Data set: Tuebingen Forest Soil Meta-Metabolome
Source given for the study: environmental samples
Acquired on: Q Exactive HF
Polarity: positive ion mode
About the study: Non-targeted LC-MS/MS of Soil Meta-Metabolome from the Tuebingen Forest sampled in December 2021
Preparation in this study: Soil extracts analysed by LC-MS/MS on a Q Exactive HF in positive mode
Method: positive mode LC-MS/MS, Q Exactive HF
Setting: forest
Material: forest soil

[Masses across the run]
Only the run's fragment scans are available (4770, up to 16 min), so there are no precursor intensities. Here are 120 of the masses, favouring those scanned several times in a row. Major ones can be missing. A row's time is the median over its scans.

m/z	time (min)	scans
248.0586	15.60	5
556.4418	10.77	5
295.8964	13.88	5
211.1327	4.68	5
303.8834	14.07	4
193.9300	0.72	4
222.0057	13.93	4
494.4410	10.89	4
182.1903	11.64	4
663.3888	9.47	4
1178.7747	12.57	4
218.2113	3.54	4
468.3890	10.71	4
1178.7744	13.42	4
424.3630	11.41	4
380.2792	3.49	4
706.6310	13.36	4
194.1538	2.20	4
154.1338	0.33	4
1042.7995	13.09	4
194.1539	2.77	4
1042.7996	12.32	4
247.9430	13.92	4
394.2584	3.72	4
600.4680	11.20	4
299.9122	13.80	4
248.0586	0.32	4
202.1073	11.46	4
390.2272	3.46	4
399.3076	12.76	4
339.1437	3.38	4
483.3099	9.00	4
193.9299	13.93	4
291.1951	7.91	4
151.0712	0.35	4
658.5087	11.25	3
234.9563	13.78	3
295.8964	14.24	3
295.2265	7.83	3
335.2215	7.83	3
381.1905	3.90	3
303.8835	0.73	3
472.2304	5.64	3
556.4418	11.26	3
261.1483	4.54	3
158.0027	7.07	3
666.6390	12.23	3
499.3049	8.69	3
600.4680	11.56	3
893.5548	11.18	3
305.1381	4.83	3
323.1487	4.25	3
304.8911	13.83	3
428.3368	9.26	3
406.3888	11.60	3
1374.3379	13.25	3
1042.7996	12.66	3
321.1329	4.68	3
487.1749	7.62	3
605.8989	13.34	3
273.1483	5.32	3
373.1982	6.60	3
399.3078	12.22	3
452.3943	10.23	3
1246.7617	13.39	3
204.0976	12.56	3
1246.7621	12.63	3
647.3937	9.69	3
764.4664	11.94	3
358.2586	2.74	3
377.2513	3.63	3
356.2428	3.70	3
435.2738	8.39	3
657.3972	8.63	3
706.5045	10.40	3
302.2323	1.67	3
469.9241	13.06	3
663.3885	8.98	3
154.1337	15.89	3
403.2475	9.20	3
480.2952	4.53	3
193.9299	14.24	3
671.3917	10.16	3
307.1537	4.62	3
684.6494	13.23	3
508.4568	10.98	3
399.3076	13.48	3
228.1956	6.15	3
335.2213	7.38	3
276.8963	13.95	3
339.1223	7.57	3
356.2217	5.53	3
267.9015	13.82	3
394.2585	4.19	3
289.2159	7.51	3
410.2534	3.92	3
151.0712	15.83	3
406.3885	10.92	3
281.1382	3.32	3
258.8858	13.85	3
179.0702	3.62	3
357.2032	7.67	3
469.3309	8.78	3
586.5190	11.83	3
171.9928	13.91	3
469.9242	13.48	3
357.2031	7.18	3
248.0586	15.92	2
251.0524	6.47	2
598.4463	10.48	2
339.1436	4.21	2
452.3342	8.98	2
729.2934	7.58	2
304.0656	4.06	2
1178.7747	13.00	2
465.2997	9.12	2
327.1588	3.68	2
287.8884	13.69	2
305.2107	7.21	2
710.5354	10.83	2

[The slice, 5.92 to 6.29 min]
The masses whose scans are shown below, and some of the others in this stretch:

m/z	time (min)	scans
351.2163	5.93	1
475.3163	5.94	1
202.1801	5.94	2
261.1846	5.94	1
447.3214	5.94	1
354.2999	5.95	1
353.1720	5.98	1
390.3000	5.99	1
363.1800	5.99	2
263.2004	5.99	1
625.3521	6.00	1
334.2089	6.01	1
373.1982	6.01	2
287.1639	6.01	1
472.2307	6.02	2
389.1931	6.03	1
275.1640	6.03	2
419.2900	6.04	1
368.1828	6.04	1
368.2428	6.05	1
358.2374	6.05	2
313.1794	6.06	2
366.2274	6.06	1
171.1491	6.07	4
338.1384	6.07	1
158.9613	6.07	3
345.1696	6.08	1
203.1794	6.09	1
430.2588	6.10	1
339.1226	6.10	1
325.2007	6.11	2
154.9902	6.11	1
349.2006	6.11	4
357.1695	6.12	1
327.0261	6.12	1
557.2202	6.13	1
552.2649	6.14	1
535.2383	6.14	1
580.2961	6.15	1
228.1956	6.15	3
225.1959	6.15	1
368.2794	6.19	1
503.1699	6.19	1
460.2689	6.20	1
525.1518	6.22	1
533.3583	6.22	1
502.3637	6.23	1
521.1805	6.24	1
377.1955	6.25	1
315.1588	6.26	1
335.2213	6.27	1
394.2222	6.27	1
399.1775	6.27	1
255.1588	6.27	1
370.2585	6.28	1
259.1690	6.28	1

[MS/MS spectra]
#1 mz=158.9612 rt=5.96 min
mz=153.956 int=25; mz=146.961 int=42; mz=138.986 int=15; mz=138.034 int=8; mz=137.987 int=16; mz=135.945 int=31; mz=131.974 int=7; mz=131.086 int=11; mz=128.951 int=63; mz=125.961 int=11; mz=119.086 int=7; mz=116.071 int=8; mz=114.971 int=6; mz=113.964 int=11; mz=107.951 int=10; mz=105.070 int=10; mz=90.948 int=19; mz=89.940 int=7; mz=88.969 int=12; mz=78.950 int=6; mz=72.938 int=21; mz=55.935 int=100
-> Likely inorganic or metal-containing ion. Estimated probability 0.80.

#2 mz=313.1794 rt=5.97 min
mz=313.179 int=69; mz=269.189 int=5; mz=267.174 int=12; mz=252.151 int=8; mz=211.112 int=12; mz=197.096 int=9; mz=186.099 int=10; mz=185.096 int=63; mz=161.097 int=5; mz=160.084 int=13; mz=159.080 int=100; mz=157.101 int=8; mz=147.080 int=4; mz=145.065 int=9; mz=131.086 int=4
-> The ion is C20H25O3+. Estimated probability 1.00.
Peak assignments:
313.179: C20H25O3+ precursor
269.189: C19H25O+
267.174: C19H23O+
211.112: C15H15O+
197.096: C14H13O+
185.096: C13H13O+
161.097: C11H13O+
159.080: C11H11O+
157.101: C12H13+
147.080: C10H11O+
145.065: C10H9O+

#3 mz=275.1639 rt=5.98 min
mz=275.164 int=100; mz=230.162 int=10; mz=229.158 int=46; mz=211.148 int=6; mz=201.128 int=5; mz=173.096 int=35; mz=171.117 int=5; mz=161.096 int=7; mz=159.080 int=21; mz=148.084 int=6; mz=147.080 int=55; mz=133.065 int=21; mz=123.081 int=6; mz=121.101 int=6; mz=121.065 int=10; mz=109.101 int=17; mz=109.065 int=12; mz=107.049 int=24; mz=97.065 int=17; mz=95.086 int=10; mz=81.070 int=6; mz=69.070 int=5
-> Likely formula C17H22O3 ([M+H]+, ion C17H23O3+). Estimated probability 0.97.
Chance of each structure for C17H22O3 [M+H]+:
Podocarpic acid, CC1(C(=O)O)CCCC2(C)c3cc(O)ccc3CCC12 (0.30)
CC1(C(=O)O)CCCC2(C)C3C=CC(=O)C=C3CCC12 (in silico) (0.03)
something else (0.67)
Peak assignments:
275.164: C17H23O3+ precursor
229.158: C16H21O+
211.148: C16H19+
201.128: C14H17O+
173.096: C12H13O+
161.096: C11H13O+
159.080: C11H11O+
147.080: C10H11O+
133.065: C9H9O+
123.081: C8H11O+
121.065: C8H9O+
109.101: C8H13+
109.065: C7H9O+
107.049: C7H7O+
97.065: C6H9O+
95.086: C7H11+
81.070: C6H9+
69.070: C5H9+

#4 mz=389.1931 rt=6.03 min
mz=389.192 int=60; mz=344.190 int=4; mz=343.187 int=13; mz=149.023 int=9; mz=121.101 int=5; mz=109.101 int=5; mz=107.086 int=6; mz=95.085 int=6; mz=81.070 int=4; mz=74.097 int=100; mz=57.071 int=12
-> Likely formula C20H30O6 ([M+Na]+, ion C20H30NaO6+). Much of the strong signal is not assigned to this ion.

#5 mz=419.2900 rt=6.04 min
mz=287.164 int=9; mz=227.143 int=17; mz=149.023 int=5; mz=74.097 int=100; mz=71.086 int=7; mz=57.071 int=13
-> Ion formula probably C24H39N2O4+. Estimated probability 0.58.
Peak assignments:
287.164: C18H23O3+
227.143: C16H19O+
149.023: C8H5O3+
74.097: C4H12N+
71.086: C5H11+
57.071: C4H9+

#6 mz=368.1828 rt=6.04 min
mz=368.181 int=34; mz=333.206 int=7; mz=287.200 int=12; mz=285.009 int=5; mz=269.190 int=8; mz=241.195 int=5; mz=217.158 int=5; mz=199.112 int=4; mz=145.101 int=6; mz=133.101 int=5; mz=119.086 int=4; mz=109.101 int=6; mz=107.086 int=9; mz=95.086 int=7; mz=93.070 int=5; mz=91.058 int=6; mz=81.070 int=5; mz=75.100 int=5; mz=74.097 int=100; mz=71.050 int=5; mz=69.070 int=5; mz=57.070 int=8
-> Likely formula C20H27NO4 ([M+Na]+, ion C20H27NNaO4+). Another ion of the same compound would help confirm this. Estimated probability 0.72.
Peak assignments:
368.181: C20H27NNaO4+ precursor
287.200: C19H27O2+
269.190: C19H25O+
241.195: C18H25+
217.158: C15H21O+
199.112: C14H15O+
119.086: C9H11+
109.101: C8H13+
107.086: C8H11+
95.086: C7H11+
93.070: C7H9+
81.070: C6H9+
74.097: C4H12N+
71.050: C4H7O+
69.070: C5H9+
57.070: C4H9+

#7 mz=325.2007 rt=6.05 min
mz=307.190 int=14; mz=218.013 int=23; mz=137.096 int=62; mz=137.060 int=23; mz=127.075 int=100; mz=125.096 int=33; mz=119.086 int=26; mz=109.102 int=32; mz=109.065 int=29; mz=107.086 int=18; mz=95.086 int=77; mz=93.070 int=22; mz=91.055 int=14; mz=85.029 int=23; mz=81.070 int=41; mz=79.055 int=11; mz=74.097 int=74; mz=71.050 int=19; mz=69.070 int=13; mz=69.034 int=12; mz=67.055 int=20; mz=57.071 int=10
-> The ion is C18H29O5+. Estimated probability 0.99.
Peak assignments:
307.190: C18H27O4+
137.096: C9H13O+
137.060: C8H9O2+
127.075: C7H11O2+
125.096: C8H13O+
119.086: C9H11+
109.102: C8H13+
109.065: C7H9O+
107.086: C8H11+
95.086: C7H11+
93.070: C7H9+
91.055: C7H7+
85.029: C4H5O2+
81.070: C6H9+
79.055: C6H7+
71.050: C4H7O+
69.070: C5H9+
69.034: C4H5O+
67.055: C5H7+
57.071: C4H9+

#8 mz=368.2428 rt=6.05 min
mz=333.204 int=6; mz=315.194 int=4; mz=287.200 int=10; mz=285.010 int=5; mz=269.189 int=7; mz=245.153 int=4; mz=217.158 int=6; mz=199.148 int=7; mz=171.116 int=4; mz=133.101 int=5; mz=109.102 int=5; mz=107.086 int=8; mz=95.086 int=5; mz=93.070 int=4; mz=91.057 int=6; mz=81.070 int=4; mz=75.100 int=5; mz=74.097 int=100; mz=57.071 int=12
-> The ion is C20H34NO5+. Estimated probability 0.98.
Peak assignments:
287.200: C19H27O2+
269.189: C19H25O+
199.148: C15H19+
109.102: C8H13+
107.086: C8H11+
95.086: C7H11+
93.070: C7H9+
81.070: C6H9+
57.071: C4H9+

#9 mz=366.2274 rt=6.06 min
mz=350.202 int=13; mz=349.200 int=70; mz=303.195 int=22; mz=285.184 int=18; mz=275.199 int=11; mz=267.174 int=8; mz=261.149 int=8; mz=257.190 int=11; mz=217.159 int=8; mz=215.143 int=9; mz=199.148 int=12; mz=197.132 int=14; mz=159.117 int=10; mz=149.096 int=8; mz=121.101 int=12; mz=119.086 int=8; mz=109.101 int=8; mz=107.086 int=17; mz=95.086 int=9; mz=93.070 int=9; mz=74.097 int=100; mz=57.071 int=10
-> The ion is C20H32NO5+. Estimated probability 1.00.
Peak assignments:
349.200: C20H29O5+
303.195: C19H27O3+
285.184: C19H25O2+
267.174: C19H23O+
261.149: C16H21O3+
257.190: C18H25O+
217.159: C15H21O+
215.143: C15H19O+
199.148: C15H19+
119.086: C9H11+
109.101: C8H13+
107.086: C8H11+
95.086: C7H11+
93.070: C7H9+
57.071: C4H9+

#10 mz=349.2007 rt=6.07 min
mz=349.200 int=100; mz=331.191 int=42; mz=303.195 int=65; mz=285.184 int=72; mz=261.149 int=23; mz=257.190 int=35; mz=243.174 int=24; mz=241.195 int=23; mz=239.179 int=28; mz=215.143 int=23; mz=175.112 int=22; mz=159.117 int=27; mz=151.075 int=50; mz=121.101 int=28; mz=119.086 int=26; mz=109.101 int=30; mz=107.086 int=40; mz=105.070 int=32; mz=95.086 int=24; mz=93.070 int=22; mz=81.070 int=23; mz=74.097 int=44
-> Likely formula C20H28O5 ([M+H]+, ion C20H29O5+). Estimated probability 0.93.
Chance of each structure for C20H28O5 [M+H]+:
Gibberellin A14, C=C1CC23CC1CCC2C1(C)CCC(O)C(C)(C(=O)O)C1C3C(=O)O (0.15)
Gibberellin A53, C=C1CC23CC1(O)CCC2C1(C)CCCC(C)(C(=O)O)C1C3C(=O)O (0.06)
something else (0.79)
Peak assignments:
349.200: C20H29O5+ precursor
331.191: C20H27O4+
303.195: C19H27O3+
285.184: C19H25O2+
261.149: C16H21O3+
257.190: C18H25O+
243.174: C17H23O+
241.195: C18H25+
239.179: C18H23+
215.143: C15H19O+
175.112: C12H15O+
151.075: C9H11O2+
119.086: C9H11+
109.101: C8H13+
107.086: C8H11+
105.070: C8H9+
95.086: C7H11+
93.070: C7H9+
81.070: C6H9+

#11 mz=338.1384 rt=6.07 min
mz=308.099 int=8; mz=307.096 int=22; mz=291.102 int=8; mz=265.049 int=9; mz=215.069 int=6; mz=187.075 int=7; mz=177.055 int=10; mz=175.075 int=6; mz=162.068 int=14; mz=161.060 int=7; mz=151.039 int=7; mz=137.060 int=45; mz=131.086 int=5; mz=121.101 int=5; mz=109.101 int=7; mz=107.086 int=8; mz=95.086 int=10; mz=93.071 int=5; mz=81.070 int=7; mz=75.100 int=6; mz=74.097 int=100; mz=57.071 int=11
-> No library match. No confident formula. Neutral losses: CH5N to 307.096. Small ions: 137.060 C8H9O2+, 109.101 C8H13+, 107.086 C8H11+, 95.086 C7H11+.

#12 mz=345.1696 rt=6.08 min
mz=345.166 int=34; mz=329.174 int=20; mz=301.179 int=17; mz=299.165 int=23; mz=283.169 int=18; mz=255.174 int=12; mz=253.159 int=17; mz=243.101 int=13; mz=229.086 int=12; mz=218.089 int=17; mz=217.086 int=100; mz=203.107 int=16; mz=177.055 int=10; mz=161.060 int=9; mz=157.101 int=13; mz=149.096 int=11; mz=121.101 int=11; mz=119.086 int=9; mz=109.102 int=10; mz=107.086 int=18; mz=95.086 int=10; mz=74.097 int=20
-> Likely formula C20H24O5 ([M+H]+, ion C20H25O5+). Estimated probability 0.84.
Chance of each structure for C20H24O5 [M+H]+:
CC1(C(=O)O)CCCC2(C)C3=C(CCC12)C(=O)C1=C(CC3)C(=O)OC1 (0.18)
CC1=C2C(=O)C3=C(CC2OC1=O)C1(C)CCCC(C)(C(=O)O)C1CC3 (in silico) (0.07)
CC1=C2C(=CC3C4(C)CCCC(C)(C(=O)O)C4CCC34OC24)OC1=O (0.04)
something else (0.71)
Peak assignments:
345.166: C20H25O5+ precursor
299.165: C19H23O3+
283.169: C19H23O2+
255.174: C18H23O+
253.159: C18H21O+
243.101: C15H15O3+
229.086: C14H13O3+
217.086: C13H13O3+
203.107: C13H15O2+
177.055: C10H9O3+
161.060: C10H9O2+
157.101: C12H13+
119.086: C9H11+
109.102: C8H13+
107.086: C8H11+
95.086: C7H11+

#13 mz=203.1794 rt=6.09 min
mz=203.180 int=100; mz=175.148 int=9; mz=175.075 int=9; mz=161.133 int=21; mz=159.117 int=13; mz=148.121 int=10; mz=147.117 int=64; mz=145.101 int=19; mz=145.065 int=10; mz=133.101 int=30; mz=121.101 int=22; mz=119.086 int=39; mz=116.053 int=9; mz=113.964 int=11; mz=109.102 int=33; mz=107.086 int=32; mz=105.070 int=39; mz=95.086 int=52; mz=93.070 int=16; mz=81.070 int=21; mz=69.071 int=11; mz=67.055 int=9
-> The ion is C15H23+. Estimated probability 1.00.
Peak assignments:
203.180: C15H23+ precursor
175.148: C13H19+
161.133: C12H17+
119.086: C9H11+
109.102: C8H13+
107.086: C8H11+
105.070: C8H9+
95.086: C7H11+
93.070: C7H9+
81.070: C6H9+
69.071: C5H9+
67.055: C5H7+

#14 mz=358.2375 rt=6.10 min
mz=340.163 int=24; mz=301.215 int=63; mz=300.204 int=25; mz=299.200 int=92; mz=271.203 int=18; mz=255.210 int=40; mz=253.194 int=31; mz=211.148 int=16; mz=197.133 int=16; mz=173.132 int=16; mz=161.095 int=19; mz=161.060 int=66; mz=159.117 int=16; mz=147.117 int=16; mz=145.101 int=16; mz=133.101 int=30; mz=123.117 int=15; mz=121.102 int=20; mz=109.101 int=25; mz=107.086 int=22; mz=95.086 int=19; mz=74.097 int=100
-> Likely formula C22H31NO3 ([M+H]+, ion C22H32NO3+). Estimated probability 0.76.
Peak assignments:
299.200: C20H27O2+
255.210: C19H27+
253.194: C19H25+
211.148: C16H19+
197.133: C15H17+
161.095: C11H13O+
161.060: C10H9O2+
123.117: C9H15+
109.101: C8H13+
107.086: C8H11+
95.086: C7H11+
74.097: C4H12N+

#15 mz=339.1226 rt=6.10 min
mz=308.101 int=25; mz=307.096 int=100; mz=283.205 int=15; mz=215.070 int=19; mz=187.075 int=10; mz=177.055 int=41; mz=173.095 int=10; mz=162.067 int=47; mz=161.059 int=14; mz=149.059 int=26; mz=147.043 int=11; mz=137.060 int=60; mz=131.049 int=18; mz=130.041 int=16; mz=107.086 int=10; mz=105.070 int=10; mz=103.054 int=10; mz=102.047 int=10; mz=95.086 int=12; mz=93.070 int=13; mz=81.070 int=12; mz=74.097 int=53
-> The ion is C20H19O5+. Estimated probability 1.00.
Peak assignments:
307.096: C19H15O4+
215.070: C13H11O3+
187.075: C12H11O2+
177.055: C10H9O3+
173.095: C12H13O+
162.067: C10H10O2+•
161.059: C10H9O2+
149.059: C9H9O2+
147.043: C9H7O2+
137.060: C8H9O2+
131.049: C9H7O+
130.041: C9H6O+•
107.086: C8H11+
105.070: C8H9+
103.054: C8H7+
102.047: C8H6+•
95.086: C7H11+
93.070: C7H9+
81.070: C6H9+

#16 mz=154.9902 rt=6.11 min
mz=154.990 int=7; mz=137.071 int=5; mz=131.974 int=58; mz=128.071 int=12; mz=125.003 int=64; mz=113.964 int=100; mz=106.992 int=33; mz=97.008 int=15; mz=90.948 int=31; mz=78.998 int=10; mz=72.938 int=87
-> Probably not a sample metabolite as such: iron adduct ion, FeC4H7N2O+. Estimated probability 0.90.

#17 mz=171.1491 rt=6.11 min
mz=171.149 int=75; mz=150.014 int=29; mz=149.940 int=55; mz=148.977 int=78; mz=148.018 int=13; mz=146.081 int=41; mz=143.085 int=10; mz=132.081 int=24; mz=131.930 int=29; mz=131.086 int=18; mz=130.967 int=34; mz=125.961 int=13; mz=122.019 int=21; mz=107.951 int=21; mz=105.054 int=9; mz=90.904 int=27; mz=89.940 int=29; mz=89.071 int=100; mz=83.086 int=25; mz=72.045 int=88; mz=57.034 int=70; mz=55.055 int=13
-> Likely formula C9H18N2O ([M+H]+, ion C9H19N2O+). Much of the strong signal is not assigned to this ion.

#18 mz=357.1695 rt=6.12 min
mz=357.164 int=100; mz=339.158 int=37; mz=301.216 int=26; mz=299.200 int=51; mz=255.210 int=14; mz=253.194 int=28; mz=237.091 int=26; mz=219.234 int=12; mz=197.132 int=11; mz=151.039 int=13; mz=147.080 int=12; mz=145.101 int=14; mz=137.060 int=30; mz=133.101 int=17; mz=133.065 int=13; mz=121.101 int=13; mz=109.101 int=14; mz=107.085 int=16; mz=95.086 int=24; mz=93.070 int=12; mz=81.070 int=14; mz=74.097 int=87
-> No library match. No confident formula. Small ions: 137.060 C8H9O2+, 133.065 C9H9O+, 109.101 C8H13+, 107.085 C8H11+, 95.086 C7H11+, 93.070 C7H9+, 81.070 C6H9+.

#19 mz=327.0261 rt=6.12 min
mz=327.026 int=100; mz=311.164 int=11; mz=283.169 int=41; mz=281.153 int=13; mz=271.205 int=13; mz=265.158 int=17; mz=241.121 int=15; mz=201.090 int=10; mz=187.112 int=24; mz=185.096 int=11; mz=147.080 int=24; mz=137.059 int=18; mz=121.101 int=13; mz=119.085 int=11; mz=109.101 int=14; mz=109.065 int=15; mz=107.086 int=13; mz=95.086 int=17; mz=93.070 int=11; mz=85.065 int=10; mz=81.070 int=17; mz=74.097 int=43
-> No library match. No confident formula. Small ions: 119.085 C9H11+, 109.101 C8H13+, 109.065 C7H9O+, 107.086 C8H11+, 95.086 C7H11+, 93.070 C7H9+, 85.065 C5H9O+, 81.070 C6H9+.

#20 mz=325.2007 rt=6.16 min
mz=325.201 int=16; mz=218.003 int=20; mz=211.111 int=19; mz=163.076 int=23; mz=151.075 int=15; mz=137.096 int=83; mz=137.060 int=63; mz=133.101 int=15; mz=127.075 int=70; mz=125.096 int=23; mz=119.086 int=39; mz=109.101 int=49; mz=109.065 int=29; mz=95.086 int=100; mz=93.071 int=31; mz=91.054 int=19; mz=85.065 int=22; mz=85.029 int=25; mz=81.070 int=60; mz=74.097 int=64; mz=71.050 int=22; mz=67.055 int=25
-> The ion is C18H29O5+. Estimated probability 0.99.
Peak assignments:
325.201: C18H29O5+ precursor
211.111: C15H15O+
163.076: C10H11O2+
151.075: C9H11O2+
137.096: C9H13O+
137.060: C8H9O2+
127.075: C7H11O2+
125.096: C8H13O+
119.086: C9H11+
109.101: C8H13+
109.065: C7H9O+
95.086: C7H11+
93.071: C7H9+
91.054: C7H7+
85.065: C5H9O+
85.029: C4H5O2+
81.070: C6H9+
71.050: C4H7O+
67.055: C5H7+

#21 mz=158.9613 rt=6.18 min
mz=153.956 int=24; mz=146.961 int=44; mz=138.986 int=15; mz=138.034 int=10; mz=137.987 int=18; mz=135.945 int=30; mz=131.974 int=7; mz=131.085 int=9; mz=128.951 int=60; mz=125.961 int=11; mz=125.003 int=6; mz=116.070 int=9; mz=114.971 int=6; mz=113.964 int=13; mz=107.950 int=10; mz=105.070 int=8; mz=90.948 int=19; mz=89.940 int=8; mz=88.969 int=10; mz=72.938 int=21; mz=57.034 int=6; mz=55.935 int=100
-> Likely salt cluster ion. Estimated probability 0.80.

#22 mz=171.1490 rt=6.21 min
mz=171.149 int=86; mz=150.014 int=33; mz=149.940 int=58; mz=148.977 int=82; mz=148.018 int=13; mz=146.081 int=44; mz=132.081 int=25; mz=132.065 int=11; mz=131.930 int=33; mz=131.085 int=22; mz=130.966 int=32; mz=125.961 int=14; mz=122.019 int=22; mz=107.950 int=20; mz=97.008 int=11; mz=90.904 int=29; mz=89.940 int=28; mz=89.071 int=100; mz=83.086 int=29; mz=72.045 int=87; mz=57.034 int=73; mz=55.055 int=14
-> Likely formula C9H18N2O ([M+H]+, ion C9H19N2O+). Much of the strong signal is not assigned to this ion.

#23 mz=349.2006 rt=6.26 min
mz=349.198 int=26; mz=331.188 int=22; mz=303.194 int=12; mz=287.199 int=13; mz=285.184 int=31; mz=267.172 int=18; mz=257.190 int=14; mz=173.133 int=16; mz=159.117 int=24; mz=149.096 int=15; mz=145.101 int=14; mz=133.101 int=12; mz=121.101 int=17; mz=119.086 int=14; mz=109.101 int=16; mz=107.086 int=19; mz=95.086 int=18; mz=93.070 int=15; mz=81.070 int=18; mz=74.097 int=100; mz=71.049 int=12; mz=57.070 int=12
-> Likely formula C20H28O5 ([M+H]+, ion C20H29O5+). Estimated probability 0.90.
Chance of each structure for C20H28O5 [M+H]+:
CC(C)C12C=C3C(O)CC4C5(C)CCC(OC5=O)C4(C)C3(CC1)OO2 (0.06)
Gibberellin A14, C=C1CC23CC1CCC2C1(C)CCC(O)C(C)(C(=O)O)C1C3C(=O)O (0.06)
something else (0.88)
Peak assignments:
349.198: C20H29O5+ precursor
257.190: C18H25O+
119.086: C9H11+
109.101: C8H13+
107.086: C8H11+
95.086: C7H11+
93.070: C7H9+
81.070: C6H9+
71.049: C4H7O+
57.070: C4H9+

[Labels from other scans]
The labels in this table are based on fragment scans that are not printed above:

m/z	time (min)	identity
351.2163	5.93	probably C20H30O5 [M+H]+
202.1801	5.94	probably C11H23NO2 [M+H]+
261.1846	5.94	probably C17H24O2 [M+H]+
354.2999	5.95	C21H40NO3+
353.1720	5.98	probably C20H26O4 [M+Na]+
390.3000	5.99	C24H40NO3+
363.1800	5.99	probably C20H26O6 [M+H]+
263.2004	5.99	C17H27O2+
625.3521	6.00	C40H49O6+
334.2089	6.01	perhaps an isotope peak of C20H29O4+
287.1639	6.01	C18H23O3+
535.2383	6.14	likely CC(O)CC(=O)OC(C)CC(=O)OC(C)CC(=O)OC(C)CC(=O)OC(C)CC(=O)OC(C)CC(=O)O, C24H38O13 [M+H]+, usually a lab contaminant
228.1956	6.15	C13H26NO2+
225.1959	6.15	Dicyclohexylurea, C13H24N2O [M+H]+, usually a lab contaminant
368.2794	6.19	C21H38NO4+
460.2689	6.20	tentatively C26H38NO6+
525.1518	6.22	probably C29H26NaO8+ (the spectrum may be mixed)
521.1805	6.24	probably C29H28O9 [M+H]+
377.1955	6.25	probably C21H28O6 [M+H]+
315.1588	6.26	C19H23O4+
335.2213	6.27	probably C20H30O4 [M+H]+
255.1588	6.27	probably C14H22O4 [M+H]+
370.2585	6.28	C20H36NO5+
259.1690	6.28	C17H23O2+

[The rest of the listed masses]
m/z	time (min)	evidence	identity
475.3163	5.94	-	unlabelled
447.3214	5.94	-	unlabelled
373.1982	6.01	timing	probably [M+Na]+ of the molecule that gives 351.2163 (C20H30O5)
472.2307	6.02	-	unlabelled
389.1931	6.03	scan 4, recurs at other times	probably C20H30O6 [M+Na]+ (the spectrum may be mixed) (perhaps background, or a peak's tail)
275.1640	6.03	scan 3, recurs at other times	probably C17H22O3 [M+H]+ (perhaps background, or a peak's tail)
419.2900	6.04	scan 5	tentatively C24H39N2O4+
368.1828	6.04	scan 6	probably C20H27NO4 [M+Na]+
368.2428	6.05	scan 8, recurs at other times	C20H34NO5+ (perhaps background, or a peak's tail)
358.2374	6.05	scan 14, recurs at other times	probably C22H31NO3 [M+H]+ (perhaps background, or a peak's tail)
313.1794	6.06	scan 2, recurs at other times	C20H25O3+ (perhaps background, or a peak's tail)
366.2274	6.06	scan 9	C20H32NO5+
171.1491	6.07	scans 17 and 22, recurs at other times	probably C9H18N2O [M+H]+ (the spectrum may be mixed) (perhaps background, or a peak's tail)
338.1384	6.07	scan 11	unlabelled
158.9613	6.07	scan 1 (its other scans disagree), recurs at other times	probably an inorganic or metal-containing ion (perhaps background, or a peak's tail)
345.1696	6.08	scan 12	probably C20H24O5 [M+H]+
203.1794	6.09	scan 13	C15H23+
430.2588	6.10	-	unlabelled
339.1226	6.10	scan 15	C20H19O5+
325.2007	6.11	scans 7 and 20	C18H29O5+
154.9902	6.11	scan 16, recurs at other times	probably an iron adduct ion (perhaps background, or a peak's tail)
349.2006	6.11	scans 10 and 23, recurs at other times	probably C20H28O5 [M+H]+ (perhaps background, or a peak's tail)
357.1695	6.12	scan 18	unlabelled
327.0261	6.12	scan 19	unlabelled
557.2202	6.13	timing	probably [M+Na]+ of the molecule that gives 535.2383 (C24H38O13), usually a lab contaminant
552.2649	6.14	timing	probably [M+NH4]+ of the molecule that gives 535.2383 (C24H38O13), usually a lab contaminant
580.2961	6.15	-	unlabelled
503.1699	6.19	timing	probably [M+H-H2O]+ of the molecule that gives 521.1805 (C29H28O9)
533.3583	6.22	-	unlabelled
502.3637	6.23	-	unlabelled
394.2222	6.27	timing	probably [M+NH4]+ of the molecule that gives 377.1955 (C21H28O6)
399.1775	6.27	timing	probably [M+Na]+ of the molecule that gives 377.1955 (C21H28O6)

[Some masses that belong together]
- At 5.93 min, 2 masses probably come from one molecule, C20H30O5: 351.2163 [M+H]+ and 373.1982 [M+Na]+.
- At 6.14 min, 3 masses probably come from one molecule, likely CC(O)CC(=O)OC(C)CC(=O)OC(C)CC(=O)OC(C)CC(=O)OC(C)CC(=O)OC(C)CC(=O)O (C24H38O13), usually a lab contaminant: 535.2383 [M+H]+, 557.2202 [M+Na]+ and 552.2649 [M+NH4]+.
- At 6.24 min, 2 masses probably come from one molecule, C29H28O9: 521.1805 [M+H]+ and 503.1699 [M+H-H2O]+.
- At 6.25 min, 3 masses probably come from one molecule, C21H28O6: 377.1955 [M+H]+, 399.1775 [M+Na]+ and 394.2222 [M+NH4]+.